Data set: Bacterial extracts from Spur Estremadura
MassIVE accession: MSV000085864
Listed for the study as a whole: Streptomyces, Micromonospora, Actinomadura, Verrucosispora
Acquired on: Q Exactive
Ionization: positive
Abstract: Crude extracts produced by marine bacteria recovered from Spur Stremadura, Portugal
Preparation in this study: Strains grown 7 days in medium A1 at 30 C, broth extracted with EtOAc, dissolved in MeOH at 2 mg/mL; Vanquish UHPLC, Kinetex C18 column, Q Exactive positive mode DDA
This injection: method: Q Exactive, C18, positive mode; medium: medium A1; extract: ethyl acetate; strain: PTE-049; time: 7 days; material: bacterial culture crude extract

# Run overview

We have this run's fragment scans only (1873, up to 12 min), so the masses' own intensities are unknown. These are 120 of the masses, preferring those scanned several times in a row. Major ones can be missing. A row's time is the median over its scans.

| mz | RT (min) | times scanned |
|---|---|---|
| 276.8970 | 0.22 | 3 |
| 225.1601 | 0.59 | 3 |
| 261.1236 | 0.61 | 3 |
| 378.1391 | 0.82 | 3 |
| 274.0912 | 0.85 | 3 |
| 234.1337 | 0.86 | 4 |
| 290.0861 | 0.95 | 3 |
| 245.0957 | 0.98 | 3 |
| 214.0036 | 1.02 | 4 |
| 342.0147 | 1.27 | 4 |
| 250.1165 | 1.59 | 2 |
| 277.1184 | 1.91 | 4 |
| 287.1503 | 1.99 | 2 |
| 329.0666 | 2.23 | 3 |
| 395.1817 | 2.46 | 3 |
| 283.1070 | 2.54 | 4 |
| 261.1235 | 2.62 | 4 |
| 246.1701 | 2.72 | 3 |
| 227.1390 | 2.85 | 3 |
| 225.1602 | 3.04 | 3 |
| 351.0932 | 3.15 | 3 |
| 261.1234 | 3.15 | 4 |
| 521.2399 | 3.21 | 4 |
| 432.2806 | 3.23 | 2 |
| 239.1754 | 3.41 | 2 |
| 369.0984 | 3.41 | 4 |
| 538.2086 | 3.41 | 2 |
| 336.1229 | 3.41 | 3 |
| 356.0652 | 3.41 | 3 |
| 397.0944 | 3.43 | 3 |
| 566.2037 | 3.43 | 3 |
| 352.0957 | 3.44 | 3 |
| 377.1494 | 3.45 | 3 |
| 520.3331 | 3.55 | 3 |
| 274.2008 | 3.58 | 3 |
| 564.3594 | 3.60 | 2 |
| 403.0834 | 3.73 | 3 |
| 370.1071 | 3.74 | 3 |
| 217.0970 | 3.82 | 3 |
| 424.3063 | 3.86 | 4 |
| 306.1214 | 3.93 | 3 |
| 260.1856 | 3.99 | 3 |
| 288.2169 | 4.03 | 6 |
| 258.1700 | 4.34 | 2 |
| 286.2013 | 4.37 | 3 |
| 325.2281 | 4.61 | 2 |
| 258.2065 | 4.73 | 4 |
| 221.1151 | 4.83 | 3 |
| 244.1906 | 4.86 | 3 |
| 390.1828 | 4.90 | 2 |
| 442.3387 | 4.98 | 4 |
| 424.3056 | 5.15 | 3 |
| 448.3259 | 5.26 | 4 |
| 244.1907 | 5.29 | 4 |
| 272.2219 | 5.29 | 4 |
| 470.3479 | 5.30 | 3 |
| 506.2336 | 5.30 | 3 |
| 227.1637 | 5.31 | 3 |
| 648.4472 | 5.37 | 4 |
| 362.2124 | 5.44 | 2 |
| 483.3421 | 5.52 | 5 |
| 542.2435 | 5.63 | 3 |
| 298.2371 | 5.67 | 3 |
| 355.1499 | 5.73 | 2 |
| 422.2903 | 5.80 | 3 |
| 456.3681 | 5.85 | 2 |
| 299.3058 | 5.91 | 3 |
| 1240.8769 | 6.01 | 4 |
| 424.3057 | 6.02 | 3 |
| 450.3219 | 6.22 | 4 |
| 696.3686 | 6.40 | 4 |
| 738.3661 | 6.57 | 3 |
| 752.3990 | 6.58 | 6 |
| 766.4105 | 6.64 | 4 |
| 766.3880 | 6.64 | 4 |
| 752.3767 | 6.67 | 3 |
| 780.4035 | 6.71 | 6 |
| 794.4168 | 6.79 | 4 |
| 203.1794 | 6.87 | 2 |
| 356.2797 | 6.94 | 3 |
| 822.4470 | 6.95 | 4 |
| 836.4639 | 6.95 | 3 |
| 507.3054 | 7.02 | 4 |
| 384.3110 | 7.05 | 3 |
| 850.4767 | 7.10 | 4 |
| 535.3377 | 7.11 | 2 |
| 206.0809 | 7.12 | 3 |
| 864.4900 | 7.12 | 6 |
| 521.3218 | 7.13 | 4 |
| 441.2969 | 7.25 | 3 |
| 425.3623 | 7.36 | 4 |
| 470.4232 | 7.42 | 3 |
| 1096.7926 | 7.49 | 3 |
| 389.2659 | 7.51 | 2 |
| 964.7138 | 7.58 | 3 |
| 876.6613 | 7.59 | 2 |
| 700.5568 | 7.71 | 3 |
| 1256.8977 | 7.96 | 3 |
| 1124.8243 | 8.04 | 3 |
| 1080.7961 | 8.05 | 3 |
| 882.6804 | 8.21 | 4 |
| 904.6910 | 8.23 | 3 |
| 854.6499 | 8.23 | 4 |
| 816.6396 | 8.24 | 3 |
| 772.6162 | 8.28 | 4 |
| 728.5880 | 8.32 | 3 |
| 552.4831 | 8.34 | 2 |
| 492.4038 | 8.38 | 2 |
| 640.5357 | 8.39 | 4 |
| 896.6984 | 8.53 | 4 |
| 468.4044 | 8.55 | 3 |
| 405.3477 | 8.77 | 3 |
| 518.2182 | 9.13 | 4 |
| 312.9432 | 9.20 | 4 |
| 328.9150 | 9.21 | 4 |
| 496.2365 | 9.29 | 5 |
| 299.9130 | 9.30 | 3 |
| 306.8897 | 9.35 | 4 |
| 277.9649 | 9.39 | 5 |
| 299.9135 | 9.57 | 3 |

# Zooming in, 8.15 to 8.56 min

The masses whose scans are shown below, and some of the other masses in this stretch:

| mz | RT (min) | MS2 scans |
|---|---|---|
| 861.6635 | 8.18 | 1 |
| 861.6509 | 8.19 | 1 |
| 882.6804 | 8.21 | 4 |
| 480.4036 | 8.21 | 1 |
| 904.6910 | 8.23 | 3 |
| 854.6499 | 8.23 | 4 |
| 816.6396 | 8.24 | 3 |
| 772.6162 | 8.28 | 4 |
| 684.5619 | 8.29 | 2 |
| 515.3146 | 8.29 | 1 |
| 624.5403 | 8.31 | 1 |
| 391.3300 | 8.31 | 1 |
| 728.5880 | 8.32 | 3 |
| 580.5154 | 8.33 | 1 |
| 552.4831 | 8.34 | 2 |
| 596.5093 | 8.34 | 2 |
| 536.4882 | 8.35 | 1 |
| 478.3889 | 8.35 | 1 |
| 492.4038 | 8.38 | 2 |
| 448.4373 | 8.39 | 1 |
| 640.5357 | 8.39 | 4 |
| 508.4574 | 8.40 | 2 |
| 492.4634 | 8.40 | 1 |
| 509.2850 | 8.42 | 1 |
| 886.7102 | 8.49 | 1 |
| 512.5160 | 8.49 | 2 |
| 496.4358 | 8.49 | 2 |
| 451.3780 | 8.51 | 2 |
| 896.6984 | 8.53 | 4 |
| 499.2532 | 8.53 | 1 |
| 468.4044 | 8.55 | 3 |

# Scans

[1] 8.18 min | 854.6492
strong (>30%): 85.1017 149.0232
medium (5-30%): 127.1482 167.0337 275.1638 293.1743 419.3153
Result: [2M+NH4]+ of C26H42O4; a weak lead is Diisononyl phthalate, CC(C)CCCCCCOC(=O)c1ccccc1C(=O)OCCCCCCC(C)C or something close to it. This ion alone may not settle the call. Confidence 0.58.
Peaks: 419.3153 C26H43O4+ | 293.1743 C17H25O4+ | 275.1638 C17H23O3+ | 167.0337 C8H7O4+ | 149.0232 C8H5O3+ | 127.1482 C9H19+ | 85.1017 C6H13+

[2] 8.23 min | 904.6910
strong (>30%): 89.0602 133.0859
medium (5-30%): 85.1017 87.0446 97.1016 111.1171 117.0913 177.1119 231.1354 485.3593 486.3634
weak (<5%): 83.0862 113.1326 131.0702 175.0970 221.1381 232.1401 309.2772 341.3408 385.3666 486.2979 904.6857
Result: Ion C46H98NO15+, likely [M+NH4]+ of C46H94O15; structure open. Confidence 0.85. Class: Organooxygen compounds.
Chance of each structure for C46H94O15 [M+NH4]+: CCCCCCCCCCCCCCCCCCOCCOCCOCCOCCOCCOCCOCCOCCOCCOCCOCCOCCOCCOCCO (0.48) | other (0.52)
Peaks: 904.6857 C46H98NO15+ precursor | 177.1119 C8H17O4+ | 133.0859 C6H13O3+ | 131.0702 C6H11O3+ | 117.0913 C6H13O2+ | 111.1171 C8H15+ | 97.1016 C7H13+ | 89.0602 C4H9O2+ | 87.0446 C4H7O2+ | 85.1017 C6H13+

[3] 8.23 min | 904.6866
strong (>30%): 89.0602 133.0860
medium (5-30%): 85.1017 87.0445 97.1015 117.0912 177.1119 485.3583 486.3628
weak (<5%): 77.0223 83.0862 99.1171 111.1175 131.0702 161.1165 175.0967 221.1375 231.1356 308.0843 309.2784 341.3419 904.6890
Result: Ion C46H98NO15+, likely [M+NH4]+ of C46H94O15; structure open. Confidence 0.86. Class: Organooxygen compounds.
Chance of each structure for C46H94O15 [M+NH4]+: CCCCCCCCCCCCCCCCCCOCCOCCOCCOCCOCCOCCOCCOCCOCCOCCOCCOCCOCCOCCO (0.48) | other (0.52)
Peaks: 904.6890 C46H98NO15+ precursor | 177.1119 C8H17O4+ | 133.0860 C6H13O3+ | 117.0912 C6H13O2+ | 111.1175 C8H15+ | 97.1015 C7H13+ | 89.0602 C4H9O2+ | 87.0445 C4H7O2+ | 85.1017 C6H13+ | 83.0862 C6H11+

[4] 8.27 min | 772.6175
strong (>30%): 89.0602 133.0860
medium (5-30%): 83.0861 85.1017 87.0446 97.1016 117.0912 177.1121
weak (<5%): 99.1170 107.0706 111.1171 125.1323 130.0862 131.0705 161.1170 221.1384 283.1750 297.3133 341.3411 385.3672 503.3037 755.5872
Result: [M+NH4]+ of C40H82O12; a weak lead is CCCCCCCCCCCCCCCCCCOCCOCCOCCOCCOCCOCCOCCOCCOCCOCCOCCO or something close to it. Confidence 0.52. Class: Organooxygen compounds.
Peaks: 341.3411 C22H45O2+ | 177.1121 C8H17O4+ | 133.0860 C6H13O3+ | 117.0912 C6H13O2+ | 111.1171 C8H15+ | 97.1016 C7H13+ | 89.0602 C4H9O2+ | 87.0446 C4H7O2+ | 85.1017 C6H13+ | 83.0861 C6H11+

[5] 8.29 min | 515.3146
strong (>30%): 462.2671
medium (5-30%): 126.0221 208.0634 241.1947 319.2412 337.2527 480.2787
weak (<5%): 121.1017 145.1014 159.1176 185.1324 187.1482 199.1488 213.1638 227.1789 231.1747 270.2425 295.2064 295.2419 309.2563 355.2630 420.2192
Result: Tentative composition C26H47N2O6S+. Confidence 0.79. Class: Steroids and steroid derivatives.
Peaks: 480.2787 C26H42NO5S+ loss of H2O + NH3 | 462.2671 C26H40NO4S+ loss of 2 H2O + NH3 | 270.2425 C16H32NO2+ | 241.1947 C18H25+ | 213.1638 C16H21+ | 208.0634 C7H14NO4S+ | 126.0221 C2H8NO3S+

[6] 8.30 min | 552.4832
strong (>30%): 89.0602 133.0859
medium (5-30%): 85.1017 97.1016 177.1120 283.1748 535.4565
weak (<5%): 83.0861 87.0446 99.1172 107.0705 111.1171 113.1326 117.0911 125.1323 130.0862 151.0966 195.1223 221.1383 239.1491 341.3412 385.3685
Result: [M+NH4]+ of C30H62O7; a weak lead is CCCCCCCCCCCCCCCCCCOCCOCCOCCOCCOCCOCCO or something close to it. Confidence 0.65. Class: Organooxygen compounds.
Peaks: 535.4565 C30H63O7+ loss of NH3 | 283.1748 C12H27O7+ | 97.1016 C7H13+ | 85.1017 C6H13+ | 83.0861 C6H11+

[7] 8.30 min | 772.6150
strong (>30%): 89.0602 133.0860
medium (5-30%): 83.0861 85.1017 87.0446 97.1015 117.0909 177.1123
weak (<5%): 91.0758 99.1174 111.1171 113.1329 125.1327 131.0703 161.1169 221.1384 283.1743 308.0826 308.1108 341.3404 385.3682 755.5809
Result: Likely CCCCCCCCCCCCCCCCCCOCCOCCOCCOCCOCCOCCOCCOCCOCCOCCOCCO or a close isomer (C40H82O12, [M+NH4]+). Confidence 0.71. Class: Organooxygen compounds.
Peaks: 177.1123 C8H17O4+ | 133.0860 C6H13O3+ | 117.0909 C6H13O2+ | 97.1015 C7H13+ | 89.0602 C4H9O2+ | 87.0446 C4H7O2+ | 85.1017 C6H13+ | 83.0861 C6H11+

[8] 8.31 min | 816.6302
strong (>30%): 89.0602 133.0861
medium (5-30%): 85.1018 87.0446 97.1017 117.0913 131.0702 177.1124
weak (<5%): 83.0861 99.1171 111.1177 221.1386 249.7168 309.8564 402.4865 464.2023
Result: By mass alone: 133.0861 C6H13O3+, 131.0702 C6H11O3+, 117.0913 C6H13O2+, 97.1017 C7H13+, 89.0602 C4H9O2+, 87.0446 C4H7O2+, 85.1018 C6H13+. Commonly read as 133.0861 (polyethylene glycol unit), 89.0602 (polyethylene glycol unit), though other structures fit. Formula: undetermined. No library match.

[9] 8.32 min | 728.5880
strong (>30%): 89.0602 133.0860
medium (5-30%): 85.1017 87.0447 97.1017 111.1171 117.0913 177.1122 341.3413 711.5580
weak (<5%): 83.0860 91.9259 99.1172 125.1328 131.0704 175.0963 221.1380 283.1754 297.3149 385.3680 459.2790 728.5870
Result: [M+NH4]+ of C38H78O11; a weak lead is CCCCCCCCCCCCCCCCCCOCCOCCOCCOCCOCCOCCOCCOCCOCCOCCO or something close to it. Confidence 0.53. Class: Organooxygen compounds.
Peaks: 728.5870 C38H82NO11+ precursor | 341.3413 C22H45O2+ | 117.0913 C6H13O2+ | 111.1171 C8H15+ | 97.1017 C7H13+ | 87.0447 C4H7O2+ | 85.1017 C6H13+ | 83.0860 C6H11+

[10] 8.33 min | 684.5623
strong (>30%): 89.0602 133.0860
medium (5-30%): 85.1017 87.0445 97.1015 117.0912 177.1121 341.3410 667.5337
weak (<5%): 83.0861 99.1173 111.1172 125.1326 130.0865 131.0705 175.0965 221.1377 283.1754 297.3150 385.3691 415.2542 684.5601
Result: [M+NH4]+ of C36H74O10; a weak lead is CCCCCCCCCCCCCCCCCCOCCOCCOCCOCCOCCOCCOCCOCCOCCO or something close to it. Confidence 0.54. Class: Organooxygen compounds.
Peaks: 684.5601 C36H78NO10+ precursor | 667.5337 C36H75O10+ loss of NH3 | 341.3410 C22H45O2+ | 117.0912 C6H13O2+ | 111.1172 C8H15+ | 97.1015 C7H13+ | 87.0445 C4H7O2+ | 85.1017 C6H13+ | 83.0861 C6H11+

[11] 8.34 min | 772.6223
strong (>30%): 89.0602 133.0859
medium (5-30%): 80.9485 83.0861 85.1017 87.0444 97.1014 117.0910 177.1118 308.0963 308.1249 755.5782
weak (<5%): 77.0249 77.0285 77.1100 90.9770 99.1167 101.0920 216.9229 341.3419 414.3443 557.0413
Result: By mass alone: 133.0859 C6H13O3+, 117.0910 C6H13O2+, 97.1014 C7H13+, 89.0602 C4H9O2+, 87.0444 C4H7O2+, 85.1017 C6H13+, 83.0861 C6H11+. Commonly read as 133.0859 (polyethylene glycol unit), 89.0602 (polyethylene glycol unit), though other structures fit. Formula: undetermined. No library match.

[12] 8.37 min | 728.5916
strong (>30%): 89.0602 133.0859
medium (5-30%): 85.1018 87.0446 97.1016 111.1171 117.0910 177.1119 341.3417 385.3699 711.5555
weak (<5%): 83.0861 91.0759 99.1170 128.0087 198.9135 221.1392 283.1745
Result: [M+NH4]+ of C38H78O11; a weak lead is CCCCCCCCCCCCCCCCCCOCCOCCOCCOCCOCCOCCOCCOCCOCCOCCO or something close to it. Confidence 0.53. Class: Organooxygen compounds.
Peaks: 341.3417 C22H45O2+ | 283.1745 C12H27O7+ | 117.0910 C6H13O2+ | 111.1171 C8H15+ | 97.1016 C7H13+ | 87.0446 C4H7O2+ | 85.1018 C6H13+

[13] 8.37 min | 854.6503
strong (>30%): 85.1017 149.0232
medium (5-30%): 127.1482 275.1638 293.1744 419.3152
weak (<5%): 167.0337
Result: [2M+NH4]+ of C26H42O4; a weak lead is Diisononyl phthalate, CC(C)CCCCCCOC(=O)c1ccccc1C(=O)OCCCCCCC(C)C or something close to it. This ion alone may not settle the call. Confidence 0.56.
Peaks: 419.3152 C26H43O4+ | 293.1744 C17H25O4+ | 275.1638 C17H23O3+ | 167.0337 C8H7O4+ | 149.0232 C8H5O3+ | 127.1482 C9H19+ | 85.1017 C6H13+

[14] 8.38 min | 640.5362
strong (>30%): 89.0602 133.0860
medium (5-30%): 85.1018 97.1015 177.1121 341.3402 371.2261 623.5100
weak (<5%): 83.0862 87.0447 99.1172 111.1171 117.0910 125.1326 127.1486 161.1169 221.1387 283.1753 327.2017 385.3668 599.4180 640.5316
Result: [M+NH4]+ of C34H70O9; a weak lead is CCCCCCCCCCCCCCCCCCOCCOCCOCCOCCOCCOCCOCCOCCO or something close to it. Confidence 0.63. Class: Organooxygen compounds.
Peaks: 640.5316 C34H74NO9+ precursor | 623.5100 C34H71O9+ loss of NH3 | 371.2261 C16H35O9+ | 341.3402 C22H45O2+ | 117.0910 C6H13O2+ | 111.1171 C8H15+ | 97.1015 C7H13+ | 87.0447 C4H7O2+ | 85.1018 C6H13+ | 83.0862 C6H11+

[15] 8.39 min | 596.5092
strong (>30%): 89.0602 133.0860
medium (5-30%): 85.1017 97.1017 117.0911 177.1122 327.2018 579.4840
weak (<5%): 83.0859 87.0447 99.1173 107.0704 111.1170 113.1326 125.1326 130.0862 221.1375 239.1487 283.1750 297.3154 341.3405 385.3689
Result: [M+NH4]+ of C32H66O8; a weak lead is CCCCCCCCCCCCCCCCCCOCCOCCOCCOCCOCCOCCOCCO or something close to it. Confidence 0.50. Class: Organooxygen compounds.
Peaks: 579.4840 C32H67O8+ loss of NH3 | 327.2018 C14H31O8+ | 117.0911 C6H13O2+ | 111.1170 C8H15+ | 97.1017 C7H13+ | 85.1017 C6H13+ | 83.0859 C6H11+

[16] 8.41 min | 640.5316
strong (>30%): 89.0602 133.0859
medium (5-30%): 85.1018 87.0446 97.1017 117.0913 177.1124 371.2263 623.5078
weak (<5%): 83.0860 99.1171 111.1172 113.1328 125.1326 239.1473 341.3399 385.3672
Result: [M+NH4]+ of C34H70O9; a weak lead is CCCCCCCCCCCCCCCCCCOCCOCCOCCOCCOCCOCCOCCOCCO or something close to it. Confidence 0.63. Class: Organooxygen compounds.
Peaks: 623.5078 C34H71O9+ loss of NH3 | 371.2263 C16H35O9+ | 341.3399 C22H45O2+ | 117.0913 C6H13O2+ | 111.1172 C8H15+ | 97.1017 C7H13+ | 87.0446 C4H7O2+ | 85.1018 C6H13+

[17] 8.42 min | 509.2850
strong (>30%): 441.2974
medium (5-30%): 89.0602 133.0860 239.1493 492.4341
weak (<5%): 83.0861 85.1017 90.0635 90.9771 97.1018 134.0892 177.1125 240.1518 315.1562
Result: By mass alone: 133.0860 C6H13O3+, 89.0602 C4H9O2+. Commonly read as 89.0602 (polyethylene glycol unit), though other structures fit. Candidate ion formulas, none certain: C26H41N2O8+ 0.40. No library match.

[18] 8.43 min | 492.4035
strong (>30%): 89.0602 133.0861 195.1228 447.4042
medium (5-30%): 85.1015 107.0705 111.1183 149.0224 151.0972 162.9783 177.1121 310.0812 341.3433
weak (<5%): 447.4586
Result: Tentative composition C30H54NO4+. This ion alone may not settle the call.

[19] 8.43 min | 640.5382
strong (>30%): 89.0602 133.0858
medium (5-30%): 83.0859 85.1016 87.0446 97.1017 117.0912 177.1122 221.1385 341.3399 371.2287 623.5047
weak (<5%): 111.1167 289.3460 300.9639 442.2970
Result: [M+NH4]+ of C34H70O9; a weak lead is CCCCCCCCCCCCCCCCCCOCCOCCOCCOCCOCCOCCOCCOCCO or something close to it. Confidence 0.63. Class: Organooxygen compounds.
Peaks: 371.2287 C16H35O9+ | 341.3399 C22H45O2+ | 117.0912 C6H13O2+ | 111.1167 C8H15+ | 97.1017 C7H13+ | 87.0446 C4H7O2+ | 85.1016 C6H13+ | 83.0859 C6H11+

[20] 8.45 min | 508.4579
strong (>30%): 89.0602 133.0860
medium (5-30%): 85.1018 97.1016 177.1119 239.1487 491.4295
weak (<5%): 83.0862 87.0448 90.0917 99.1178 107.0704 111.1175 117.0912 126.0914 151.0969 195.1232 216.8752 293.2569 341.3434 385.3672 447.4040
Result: [M+NH4]+ of C28H58O6; a weak lead is 2-[2-[2-[2-(2-octadecoxyethoxy)ethoxy]ethoxy]ethoxy]ethanol, CCCCCCCCCCCCCCCCCCOCCOCCOCCOCCOCCO or something close to it. Confidence 0.60. Class: Organooxygen compounds.
Peaks: 491.4295 C28H59O6+ loss of NH3 | 239.1487 C10H23O6+ | 97.1016 C7H13+ | 85.1018 C6H13+

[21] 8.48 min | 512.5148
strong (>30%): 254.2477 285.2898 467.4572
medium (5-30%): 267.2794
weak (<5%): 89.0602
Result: Neutral losses: C2H7N to 467.4572. Candidate ion formulas, none certain: C31H66N3O2+ 0.48. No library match.

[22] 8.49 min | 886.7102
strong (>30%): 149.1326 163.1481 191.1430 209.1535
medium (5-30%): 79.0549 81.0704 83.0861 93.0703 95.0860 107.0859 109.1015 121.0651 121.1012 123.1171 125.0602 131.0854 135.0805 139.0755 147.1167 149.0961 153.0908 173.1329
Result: By mass alone: 173.1329 C13H17+, 163.1481 C12H19+, 149.1326 C11H17+, 149.0961 C10H13O+, 147.1167 C11H15+, 135.0805 C9H11O+, 131.0854 C10H11+, 125.0602 C7H9O2+, 123.1171 C9H15+, 121.1012 C9H13+, 121.0651 C8H9O+, 109.1015 C8H13+, 107.0859 C8H11+, 95.0860 C7H11+, 93.0703 C7H9+, 83.0861 C6H11+, 81.0704 C6H9+, 79.0549 C6H7+. Formula: undetermined. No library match.

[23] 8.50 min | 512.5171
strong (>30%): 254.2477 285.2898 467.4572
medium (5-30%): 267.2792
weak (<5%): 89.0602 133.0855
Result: Candidate ion formulas, none certain: C31H66N3O2+ 0.10. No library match.

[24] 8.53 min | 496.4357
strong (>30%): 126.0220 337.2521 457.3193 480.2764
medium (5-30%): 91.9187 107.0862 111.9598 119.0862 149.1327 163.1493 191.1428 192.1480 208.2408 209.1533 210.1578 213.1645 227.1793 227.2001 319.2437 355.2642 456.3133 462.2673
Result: The ion is C30H58NO4+. A better scan would help confirm this. Much of the strong signal is not assigned to this ion.

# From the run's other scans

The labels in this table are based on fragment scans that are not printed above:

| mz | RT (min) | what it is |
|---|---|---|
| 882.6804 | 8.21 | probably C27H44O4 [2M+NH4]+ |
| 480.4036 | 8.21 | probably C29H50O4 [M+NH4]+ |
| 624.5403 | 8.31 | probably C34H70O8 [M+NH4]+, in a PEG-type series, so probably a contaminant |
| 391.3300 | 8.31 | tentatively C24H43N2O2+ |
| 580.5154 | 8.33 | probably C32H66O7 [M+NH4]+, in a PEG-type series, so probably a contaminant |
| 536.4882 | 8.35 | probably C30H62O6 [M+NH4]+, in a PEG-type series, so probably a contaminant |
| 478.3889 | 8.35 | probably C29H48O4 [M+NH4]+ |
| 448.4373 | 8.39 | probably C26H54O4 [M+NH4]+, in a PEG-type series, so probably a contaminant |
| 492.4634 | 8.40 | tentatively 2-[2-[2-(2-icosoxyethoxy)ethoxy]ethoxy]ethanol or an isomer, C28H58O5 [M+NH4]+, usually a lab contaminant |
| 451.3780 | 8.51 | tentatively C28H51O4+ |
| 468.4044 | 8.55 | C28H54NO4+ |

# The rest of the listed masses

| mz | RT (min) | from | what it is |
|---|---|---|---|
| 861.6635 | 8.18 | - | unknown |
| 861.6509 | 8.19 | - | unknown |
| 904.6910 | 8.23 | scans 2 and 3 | probably C46H94O15 [M+NH4]+, in a PEG-type series, so probably a contaminant |
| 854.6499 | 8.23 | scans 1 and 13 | tentatively Diisononyl phthalate or an isomer, C26H42O4 [2M+NH4]+, usually a lab contaminant |
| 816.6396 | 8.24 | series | probably an ethoxylated polymer, in a series 44.026 Da apart in neutral mass |
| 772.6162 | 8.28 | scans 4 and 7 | likely CCCCCCCCCCCCCCCCCCOCCOCCOCCOCCOCCOCCOCCOCCOCCOCCOCCO or an isomer, C40H82O12 [M+NH4]+, usually a lab contaminant |
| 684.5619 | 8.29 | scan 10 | tentatively CCCCCCCCCCCCCCCCCCOCCOCCOCCOCCOCCOCCOCCOCCOCCO or an isomer, C36H74O10 [M+NH4]+, usually a lab contaminant |
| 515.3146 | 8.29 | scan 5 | tentatively C26H47N2O6S+ |
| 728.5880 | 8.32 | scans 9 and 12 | tentatively CCCCCCCCCCCCCCCCCCOCCOCCOCCOCCOCCOCCOCCOCCOCCOCCO or an isomer, C38H78O11 [M+NH4]+, usually a lab contaminant |
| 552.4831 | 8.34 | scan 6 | tentatively CCCCCCCCCCCCCCCCCCOCCOCCOCCOCCOCCOCCO or an isomer, C30H62O7 [M+NH4]+, usually a lab contaminant |
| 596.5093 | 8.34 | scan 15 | tentatively CCCCCCCCCCCCCCCCCCOCCOCCOCCOCCOCCOCCOCCO or an isomer, C32H66O8 [M+NH4]+, usually a lab contaminant |
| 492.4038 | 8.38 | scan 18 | tentatively C30H54NO4+ |
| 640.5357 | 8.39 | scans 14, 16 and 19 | tentatively CCCCCCCCCCCCCCCCCCOCCOCCOCCOCCOCCOCCOCCOCCO or an isomer, C34H70O9 [M+NH4]+, usually a lab contaminant |
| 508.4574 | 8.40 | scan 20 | tentatively 2-[2-[2-[2-(2-octadecoxyethoxy)ethoxy]ethoxy]ethoxy]ethanol or an isomer, C28H58O6 [M+NH4]+, usually a lab contaminant |
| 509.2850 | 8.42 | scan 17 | unknown |
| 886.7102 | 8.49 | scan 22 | unknown |
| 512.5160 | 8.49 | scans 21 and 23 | unknown |
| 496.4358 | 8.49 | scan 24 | probably C30H58NO4+ (the spectrum may be mixed) |
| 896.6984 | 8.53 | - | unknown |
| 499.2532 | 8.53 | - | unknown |